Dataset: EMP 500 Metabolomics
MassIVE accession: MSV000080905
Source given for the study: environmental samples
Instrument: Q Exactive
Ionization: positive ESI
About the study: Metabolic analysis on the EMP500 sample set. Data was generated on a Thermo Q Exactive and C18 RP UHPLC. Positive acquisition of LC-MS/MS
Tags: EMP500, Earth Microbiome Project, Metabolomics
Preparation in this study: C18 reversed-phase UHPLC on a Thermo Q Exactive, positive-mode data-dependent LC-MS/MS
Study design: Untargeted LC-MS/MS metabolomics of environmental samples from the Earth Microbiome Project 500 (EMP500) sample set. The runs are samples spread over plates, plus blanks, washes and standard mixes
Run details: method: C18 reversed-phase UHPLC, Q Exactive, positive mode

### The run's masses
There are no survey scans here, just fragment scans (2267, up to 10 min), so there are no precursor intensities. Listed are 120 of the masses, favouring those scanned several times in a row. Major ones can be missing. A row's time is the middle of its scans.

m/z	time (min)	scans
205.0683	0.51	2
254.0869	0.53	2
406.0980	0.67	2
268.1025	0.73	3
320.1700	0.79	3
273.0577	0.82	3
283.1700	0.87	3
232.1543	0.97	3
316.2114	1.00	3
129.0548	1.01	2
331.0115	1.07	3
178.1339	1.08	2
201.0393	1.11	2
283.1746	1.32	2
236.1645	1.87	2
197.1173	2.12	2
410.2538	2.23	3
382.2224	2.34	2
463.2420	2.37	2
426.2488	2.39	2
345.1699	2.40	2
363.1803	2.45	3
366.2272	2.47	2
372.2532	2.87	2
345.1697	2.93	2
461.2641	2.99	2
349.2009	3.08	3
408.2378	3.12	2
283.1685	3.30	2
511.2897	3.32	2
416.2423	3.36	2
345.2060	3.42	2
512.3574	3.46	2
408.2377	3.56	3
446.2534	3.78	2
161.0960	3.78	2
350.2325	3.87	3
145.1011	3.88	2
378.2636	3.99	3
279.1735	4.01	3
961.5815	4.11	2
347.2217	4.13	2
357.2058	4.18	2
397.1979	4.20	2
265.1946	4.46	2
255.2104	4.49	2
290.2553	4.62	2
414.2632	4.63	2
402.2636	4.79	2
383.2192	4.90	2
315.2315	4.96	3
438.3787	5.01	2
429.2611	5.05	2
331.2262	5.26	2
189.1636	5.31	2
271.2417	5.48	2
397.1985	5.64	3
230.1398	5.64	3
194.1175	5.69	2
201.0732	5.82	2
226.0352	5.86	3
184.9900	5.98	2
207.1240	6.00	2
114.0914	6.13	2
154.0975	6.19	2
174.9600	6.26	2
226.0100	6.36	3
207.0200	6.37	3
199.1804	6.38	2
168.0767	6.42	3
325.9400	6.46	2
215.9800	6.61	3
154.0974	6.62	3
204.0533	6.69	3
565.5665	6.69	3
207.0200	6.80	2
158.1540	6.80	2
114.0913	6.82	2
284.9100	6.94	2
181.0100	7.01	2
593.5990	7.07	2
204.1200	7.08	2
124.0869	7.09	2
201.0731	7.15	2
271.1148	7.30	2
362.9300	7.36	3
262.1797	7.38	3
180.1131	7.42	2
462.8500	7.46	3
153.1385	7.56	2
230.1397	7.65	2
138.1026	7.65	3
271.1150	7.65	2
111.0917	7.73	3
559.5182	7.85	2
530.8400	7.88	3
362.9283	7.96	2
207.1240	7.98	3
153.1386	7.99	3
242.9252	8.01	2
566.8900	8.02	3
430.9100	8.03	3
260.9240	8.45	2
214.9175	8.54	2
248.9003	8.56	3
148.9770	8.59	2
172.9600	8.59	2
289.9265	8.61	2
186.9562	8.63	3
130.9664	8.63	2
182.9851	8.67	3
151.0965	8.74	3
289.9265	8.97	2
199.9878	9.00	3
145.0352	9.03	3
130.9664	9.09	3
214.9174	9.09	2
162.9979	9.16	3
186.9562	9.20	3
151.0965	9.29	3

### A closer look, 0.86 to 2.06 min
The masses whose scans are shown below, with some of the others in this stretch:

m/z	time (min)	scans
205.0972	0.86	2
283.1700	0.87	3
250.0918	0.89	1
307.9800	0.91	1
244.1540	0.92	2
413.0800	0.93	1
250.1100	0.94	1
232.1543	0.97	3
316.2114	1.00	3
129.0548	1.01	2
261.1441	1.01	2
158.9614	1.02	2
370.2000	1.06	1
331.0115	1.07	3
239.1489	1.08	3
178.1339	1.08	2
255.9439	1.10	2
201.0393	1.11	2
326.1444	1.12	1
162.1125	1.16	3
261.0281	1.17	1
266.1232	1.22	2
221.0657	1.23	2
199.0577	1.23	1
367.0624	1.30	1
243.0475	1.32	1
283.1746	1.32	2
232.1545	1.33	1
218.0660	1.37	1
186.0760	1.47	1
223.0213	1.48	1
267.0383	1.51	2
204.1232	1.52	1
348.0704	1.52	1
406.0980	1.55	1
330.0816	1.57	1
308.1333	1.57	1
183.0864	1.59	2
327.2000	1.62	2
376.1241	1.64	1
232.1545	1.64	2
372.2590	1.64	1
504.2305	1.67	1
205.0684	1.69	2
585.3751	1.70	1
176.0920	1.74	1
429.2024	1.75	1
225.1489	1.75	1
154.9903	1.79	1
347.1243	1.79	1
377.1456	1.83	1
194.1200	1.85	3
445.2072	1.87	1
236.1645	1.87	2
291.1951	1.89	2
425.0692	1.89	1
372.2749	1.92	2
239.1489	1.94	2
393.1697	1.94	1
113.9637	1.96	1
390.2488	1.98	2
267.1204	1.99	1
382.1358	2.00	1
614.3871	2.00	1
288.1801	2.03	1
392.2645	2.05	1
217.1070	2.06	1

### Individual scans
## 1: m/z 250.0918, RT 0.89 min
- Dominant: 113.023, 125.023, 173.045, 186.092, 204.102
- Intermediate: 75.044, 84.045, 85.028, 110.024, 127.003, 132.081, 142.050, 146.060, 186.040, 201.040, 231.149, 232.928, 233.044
The ion is C9H16NO7+. This ion alone may not settle the call.
Peak assignments: 75.044 C3H7O2+ (C6H9NO5 lost) | 84.045 C4H6NO+ (C5H10O6 lost) | 85.028 C4H5O2+ (C5H11NO5 lost) | 110.024 C5H4NO2+ | 113.023 C5H5O3+ (C4H11NO4 lost) | 125.023 C6H5O3+ | 127.003 C5H3O4+ | 142.050 C6H8NO3+ (C3H8O4 lost) | 173.045 C7H9O5+ (C2H7NO2 lost) | 186.040 C7H8NO5+ | 201.040 C8H9O6+

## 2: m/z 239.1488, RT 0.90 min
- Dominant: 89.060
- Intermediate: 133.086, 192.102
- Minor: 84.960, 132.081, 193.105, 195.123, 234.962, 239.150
[M+H]+ of C10H22O6, probably pentaethylene glycol, OCCOCCOCCOCCOCCO. Likely class: Organooxygen compounds.
Peak assignments: 89.060 C4H9O2+ from *CCOCCO | 133.086 C6H13O3+ from *CCOCCOCCO | 195.123 C8H19O5+ (C2H4O lost) | 239.150 C10H23O6+ precursor
Structure candidates for C10H22O6 [M+H]+, most likely first: pentaethylene glycol, OCCOCCOCCOCCOCCO (85%) | none of these (15%)

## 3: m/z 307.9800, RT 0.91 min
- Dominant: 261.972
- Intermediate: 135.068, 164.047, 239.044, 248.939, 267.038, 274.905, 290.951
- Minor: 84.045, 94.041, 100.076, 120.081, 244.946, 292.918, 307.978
Likely metal adduct ion.

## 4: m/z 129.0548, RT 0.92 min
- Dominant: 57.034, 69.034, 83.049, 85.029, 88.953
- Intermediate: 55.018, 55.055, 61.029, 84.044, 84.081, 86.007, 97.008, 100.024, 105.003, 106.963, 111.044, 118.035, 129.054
Losses from the precursor: H2O to 111.044, CH2O2 to 83.049, C2H4O2 to 69.034, C2H2O3 to 55.055. Fragments with one fitting formula: 85.029 C4H5O2+, 84.044 C4H6NO+, 69.034 C4H5O+, 61.029 C2H5O2+, 57.034 C3H5O+, 55.055 C4H7+, 55.018 C3H3O+. No formula scored well. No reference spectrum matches.

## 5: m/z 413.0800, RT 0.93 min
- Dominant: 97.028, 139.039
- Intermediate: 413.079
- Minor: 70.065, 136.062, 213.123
Formula candidates: C20H17N2O6S+, score 0.57; C16H17N2O11+, score 0.12. Top candidate: [M+H]+ of C20H16N2O6S. Under C20H17N2O6S+: fragment formulas: 139.039 C7H7O3+, 97.028 C5H5O2+, 70.065 C4H8N+. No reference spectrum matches.

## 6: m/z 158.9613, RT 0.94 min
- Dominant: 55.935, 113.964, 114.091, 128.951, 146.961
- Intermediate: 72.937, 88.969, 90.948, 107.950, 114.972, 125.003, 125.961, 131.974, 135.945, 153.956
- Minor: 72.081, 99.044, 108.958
Likely salt cluster ion.

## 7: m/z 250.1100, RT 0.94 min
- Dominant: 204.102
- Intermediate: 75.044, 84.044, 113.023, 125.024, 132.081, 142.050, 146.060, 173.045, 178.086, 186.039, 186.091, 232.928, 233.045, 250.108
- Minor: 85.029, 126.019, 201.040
The ion is C10H20NO4S+. This scan alone may not settle the call.

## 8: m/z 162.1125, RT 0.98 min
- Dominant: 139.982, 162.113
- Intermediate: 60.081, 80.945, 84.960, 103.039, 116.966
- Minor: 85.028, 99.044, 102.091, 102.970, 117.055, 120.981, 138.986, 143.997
The ion is C7H16NO3+. Much of the strong signal is not assigned to this ion.

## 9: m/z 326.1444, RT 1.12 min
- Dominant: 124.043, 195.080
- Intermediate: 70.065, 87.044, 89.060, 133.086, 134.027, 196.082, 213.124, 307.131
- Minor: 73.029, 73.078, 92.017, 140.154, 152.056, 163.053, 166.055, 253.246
Fragments with one fitting formula: 89.060 C4H9O2+, 87.044 C4H7O2+, 70.065 C4H8N+. No formula scored well. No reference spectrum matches.

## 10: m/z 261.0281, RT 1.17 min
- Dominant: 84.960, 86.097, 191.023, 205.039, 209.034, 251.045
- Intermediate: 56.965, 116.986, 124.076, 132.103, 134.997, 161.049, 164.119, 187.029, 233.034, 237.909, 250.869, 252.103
Probably not a sample metabolite as such: calcium adduct ion, CaC8H13O7+.

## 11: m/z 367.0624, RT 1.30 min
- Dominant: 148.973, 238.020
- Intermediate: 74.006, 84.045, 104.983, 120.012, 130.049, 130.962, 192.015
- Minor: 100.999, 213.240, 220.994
Losses from the precursor: C5H7NO3 to 238.020. Fragments with one fitting formula: 130.049 C5H8NO3+, 84.045 C4H6NO+. Formula candidates: C12H19N2O7S2+, score 0.49. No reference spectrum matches.

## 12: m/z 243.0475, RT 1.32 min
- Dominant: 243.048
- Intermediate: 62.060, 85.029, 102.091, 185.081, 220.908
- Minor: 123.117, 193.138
The ion is C8H12NaO7+. This scan alone may not settle the call.

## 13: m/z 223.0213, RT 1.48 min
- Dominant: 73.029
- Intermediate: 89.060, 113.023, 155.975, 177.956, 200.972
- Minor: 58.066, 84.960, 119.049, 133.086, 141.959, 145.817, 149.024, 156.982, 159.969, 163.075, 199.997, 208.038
Fragments with one fitting formula: 113.023 C5H5O3+, 73.029 C3H5O2+. No formula scored well. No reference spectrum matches.

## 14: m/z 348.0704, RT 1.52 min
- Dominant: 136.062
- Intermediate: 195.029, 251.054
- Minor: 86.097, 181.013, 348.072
[M+H]+ of C10H14N5O7P, probably adenosine 5'-monophosphate, Nc1ncnc2c1ncn2C1OC(COP(=O)(O)O)C(O)C1O. Likely class: Purine nucleotides.
Peak assignments: 86.097 C5H12N+ | 136.062 C5H6N5+ protonated adenine | 251.054 C6H12N4O5P+ (C4H3NO2 lost) | 348.072 C10H15N5O7P+ precursor
Structure candidates for C10H14N5O7P [M+H]+, most likely first: adenosine 5'-monophosphate, Nc1ncnc2c1ncn2C1OC(COP(=O)(O)O)C(O)C1O (82%) | 2'-Adenylic acid, Nc1ncnc2c1ncn2C1OC(CO)C(O)C1OP(=O)(O)O (3%) | none of these (15%)

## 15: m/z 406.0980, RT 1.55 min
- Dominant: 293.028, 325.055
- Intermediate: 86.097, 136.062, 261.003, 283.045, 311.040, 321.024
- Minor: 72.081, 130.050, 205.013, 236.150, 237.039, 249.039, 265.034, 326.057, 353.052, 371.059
Formula candidates: C15H20NO12+, score 0.81. Under C15H20NO12+: peaks explained: 371.059 C15H15O11+, 353.052 C15H13O10+, 325.055 C14H13O9+, 321.024 C14H9O9+, 311.040 C13H11O9+, 293.028 C13H9O8+, 283.045 C12H11O8+, 265.034 C12H9O7+, 249.039 C12H9O6+, 237.039 C11H9O6+, 130.050 C5H8NO3+, 86.097 C5H12N+, 72.081 C4H10N+. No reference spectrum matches.

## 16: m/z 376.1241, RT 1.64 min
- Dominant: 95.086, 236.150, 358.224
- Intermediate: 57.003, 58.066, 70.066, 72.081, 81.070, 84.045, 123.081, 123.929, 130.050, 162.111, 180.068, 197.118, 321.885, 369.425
Fragments with one fitting formula: 130.050 C5H8NO3+, 123.081 C8H11O+, 95.086 C7H11+, 84.045 C4H6NO+, 81.070 C6H9+, 72.081 C4H10N+, 70.066 C4H8N+, 58.066 C3H8N+. No formula scored well. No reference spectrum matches.

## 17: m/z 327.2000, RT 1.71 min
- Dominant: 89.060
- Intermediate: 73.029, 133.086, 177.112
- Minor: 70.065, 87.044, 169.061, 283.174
[M+H]+ of C14H30O8, probably heptaethylene glycol, OCCOCCOCCOCCOCCOCCOCCO. Likely class: Organooxygen compounds.
Peak assignments: 73.029 C3H5O2+ | 87.044 C4H7O2+ | 89.060 C4H9O2+ from *CCOCCO | 133.086 C6H13O3+ from *CCOCCOCCO | 177.112 C8H17O4+ from *CCOCCOCCOCCO | 283.174 C12H27O7+ (C2H4O lost)
Structure candidates for C14H30O8 [M+H]+, most likely first: heptaethylene glycol, OCCOCCOCCOCCOCCOCCOCCO (73%) | none of these (27%)

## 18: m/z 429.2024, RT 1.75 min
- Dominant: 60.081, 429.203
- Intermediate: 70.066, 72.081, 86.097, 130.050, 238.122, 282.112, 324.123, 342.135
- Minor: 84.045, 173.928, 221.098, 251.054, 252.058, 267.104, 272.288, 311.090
Fragments with one fitting formula: 130.050 C5H8NO3+, 86.097 C5H12N+, 84.045 C4H6NO+, 72.081 C4H10N+, 70.066 C4H8N+, 60.081 C3H10N+. Formula candidates: C23H29N2O6+, score 0.14. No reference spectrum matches.

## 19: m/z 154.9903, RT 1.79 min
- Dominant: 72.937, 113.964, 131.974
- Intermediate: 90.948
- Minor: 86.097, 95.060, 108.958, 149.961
Likely inorganic or metal-containing ion.

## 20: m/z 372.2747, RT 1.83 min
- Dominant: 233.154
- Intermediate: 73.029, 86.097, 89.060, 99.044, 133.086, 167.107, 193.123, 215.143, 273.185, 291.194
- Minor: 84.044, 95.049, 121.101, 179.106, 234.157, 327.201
Fragments with one fitting formula: 133.086 C6H13O3+, 121.101 C9H13+, 99.044 C5H7O2+, 89.060 C4H9O2+, 86.097 C5H12N+, 84.044 C4H6NO+, 73.029 C3H5O2+. Formula candidates: C20H38NO5+, score 0.29. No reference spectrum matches.

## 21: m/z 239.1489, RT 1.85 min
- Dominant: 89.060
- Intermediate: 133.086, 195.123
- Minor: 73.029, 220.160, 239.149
[M+H]+ of C10H22O6, probably pentaethylene glycol, OCCOCCOCCOCCOCCO. Likely class: Organooxygen compounds.
Peak assignments: 73.029 C3H5O2+ | 89.060 C4H9O2+ from *CCOCCO | 133.086 C6H13O3+ from *CCOCCOCCO | 195.123 C8H19O5+ (C2H4O lost) | 239.149 C10H23O6+ precursor
Structure candidates for C10H22O6 [M+H]+, most likely first: pentaethylene glycol, OCCOCCOCCOCCOCCO (87%) | none of these (13%)

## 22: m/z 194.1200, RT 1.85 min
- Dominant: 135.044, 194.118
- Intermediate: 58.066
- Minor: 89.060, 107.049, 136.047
Likely formula C11H15NO2 ([M+H]+, ion C11H16NO2+).
Peak assignments: 58.066 C3H8N+ (C8H8O2 lost) | 107.049 C7H7O+ (C4H9NO lost) | 135.044 C8H7O2+ (C3H9N lost) | 194.118 C11H16NO2+ precursor
Structure candidates for C11H15NO2 [M+H]+, most likely first: Butyl 4-aminobenzoate, CCCCOC(=O)c1ccc(N)cc1 (20%) | pentyl pyridine-4-carboxylate, CCCCCOC(=O)c1ccncc1 (4%) | none of these (76%)

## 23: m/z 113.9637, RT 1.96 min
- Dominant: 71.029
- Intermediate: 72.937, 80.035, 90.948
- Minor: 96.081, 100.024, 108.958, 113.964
Probably not a sample metabolite as such: iron adduct ion, FeC2H4NO+. This scan alone may not settle the call.

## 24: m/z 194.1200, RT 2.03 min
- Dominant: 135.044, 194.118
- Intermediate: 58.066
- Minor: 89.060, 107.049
Likely formula C11H15NO2 ([M+H]+, ion C11H16NO2+).
Peak assignments: 58.066 C3H8N+ (C8H8O2 lost) | 107.049 C7H7O+ (C4H9NO lost) | 135.044 C8H7O2+ (C3H9N lost) | 194.118 C11H16NO2+ precursor
Structure candidates for C11H15NO2 [M+H]+, most likely first: Butyl 4-aminobenzoate, CCCCOC(=O)c1ccc(N)cc1 (20%) | pentyl pyridine-4-carboxylate, CCCCCOC(=O)c1ccncc1 (4%) | none of these (76%)

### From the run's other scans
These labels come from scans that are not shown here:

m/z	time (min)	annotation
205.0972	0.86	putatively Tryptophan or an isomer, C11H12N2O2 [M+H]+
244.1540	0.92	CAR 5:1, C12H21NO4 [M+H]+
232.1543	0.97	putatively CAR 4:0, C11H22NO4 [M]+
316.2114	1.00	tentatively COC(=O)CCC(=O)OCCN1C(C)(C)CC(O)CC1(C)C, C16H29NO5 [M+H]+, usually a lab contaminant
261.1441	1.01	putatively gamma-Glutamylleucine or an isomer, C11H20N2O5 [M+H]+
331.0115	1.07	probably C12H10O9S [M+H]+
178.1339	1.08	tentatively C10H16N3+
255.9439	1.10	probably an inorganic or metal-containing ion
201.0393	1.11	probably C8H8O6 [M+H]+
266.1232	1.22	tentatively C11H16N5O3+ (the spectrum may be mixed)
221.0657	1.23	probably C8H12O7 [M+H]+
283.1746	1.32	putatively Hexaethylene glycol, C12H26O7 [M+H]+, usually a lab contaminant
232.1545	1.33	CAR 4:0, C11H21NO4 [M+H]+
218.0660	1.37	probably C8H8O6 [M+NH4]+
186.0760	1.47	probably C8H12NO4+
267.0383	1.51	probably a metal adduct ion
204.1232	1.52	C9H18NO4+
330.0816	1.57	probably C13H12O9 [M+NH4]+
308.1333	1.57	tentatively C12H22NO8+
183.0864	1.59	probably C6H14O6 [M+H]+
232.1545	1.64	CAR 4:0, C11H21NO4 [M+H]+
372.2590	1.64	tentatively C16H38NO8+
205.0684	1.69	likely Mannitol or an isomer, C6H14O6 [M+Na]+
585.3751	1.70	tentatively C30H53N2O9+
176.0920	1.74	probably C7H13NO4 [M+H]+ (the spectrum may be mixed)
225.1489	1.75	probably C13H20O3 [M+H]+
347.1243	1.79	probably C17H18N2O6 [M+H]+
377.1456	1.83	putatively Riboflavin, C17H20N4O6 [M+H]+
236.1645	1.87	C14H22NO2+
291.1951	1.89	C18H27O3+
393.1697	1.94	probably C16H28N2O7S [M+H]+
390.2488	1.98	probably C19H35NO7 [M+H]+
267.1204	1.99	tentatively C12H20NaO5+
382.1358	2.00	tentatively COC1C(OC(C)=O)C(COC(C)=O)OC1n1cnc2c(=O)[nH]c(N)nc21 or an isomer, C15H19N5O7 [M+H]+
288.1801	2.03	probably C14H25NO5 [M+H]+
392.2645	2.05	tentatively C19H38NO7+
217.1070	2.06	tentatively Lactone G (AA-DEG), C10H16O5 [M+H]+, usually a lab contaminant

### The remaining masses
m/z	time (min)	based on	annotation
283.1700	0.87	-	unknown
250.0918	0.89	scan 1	probably C9H16NO7+
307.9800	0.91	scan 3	probably a metal adduct ion
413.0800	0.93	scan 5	unknown
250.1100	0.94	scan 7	probably C10H20NO4S+
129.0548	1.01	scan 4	unknown
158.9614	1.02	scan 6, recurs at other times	probably a salt cluster ion (perhaps background, or a peak's tail)
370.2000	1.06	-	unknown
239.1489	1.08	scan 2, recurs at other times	likely pentaethylene glycol, C10H22O6 [M+H]+, usually a lab contaminant (perhaps background, or a peak's tail)
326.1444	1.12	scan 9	unknown
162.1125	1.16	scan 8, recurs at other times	probably C7H16NO3+ (the spectrum may be mixed) (perhaps background, or a peak's tail)
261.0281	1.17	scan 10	probably a calcium adduct ion
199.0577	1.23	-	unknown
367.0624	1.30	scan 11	unknown
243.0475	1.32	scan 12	probably C8H12NaO7+
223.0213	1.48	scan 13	unknown
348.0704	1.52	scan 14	likely adenosine 5'-monophosphate, C10H14N5O7P [M+H]+
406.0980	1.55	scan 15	unknown
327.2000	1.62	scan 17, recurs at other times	likely heptaethylene glycol, C14H30O8 [M+H]+, usually a lab contaminant (perhaps background, or a peak's tail)
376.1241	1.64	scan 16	unknown
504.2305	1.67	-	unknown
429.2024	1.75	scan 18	unknown
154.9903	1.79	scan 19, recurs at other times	probably an inorganic or metal-containing ion (perhaps background, or a peak's tail)
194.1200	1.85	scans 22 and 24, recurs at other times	probably C11H15NO2 [M+H]+ (perhaps background, or a peak's tail)
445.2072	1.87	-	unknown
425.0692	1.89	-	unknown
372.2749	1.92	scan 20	unknown
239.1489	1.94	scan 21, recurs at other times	likely pentaethylene glycol, C10H22O6 [M+H]+, usually a lab contaminant (perhaps background, or a peak's tail)
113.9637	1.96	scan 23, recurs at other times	probably an iron adduct ion (perhaps background, or a peak's tail)
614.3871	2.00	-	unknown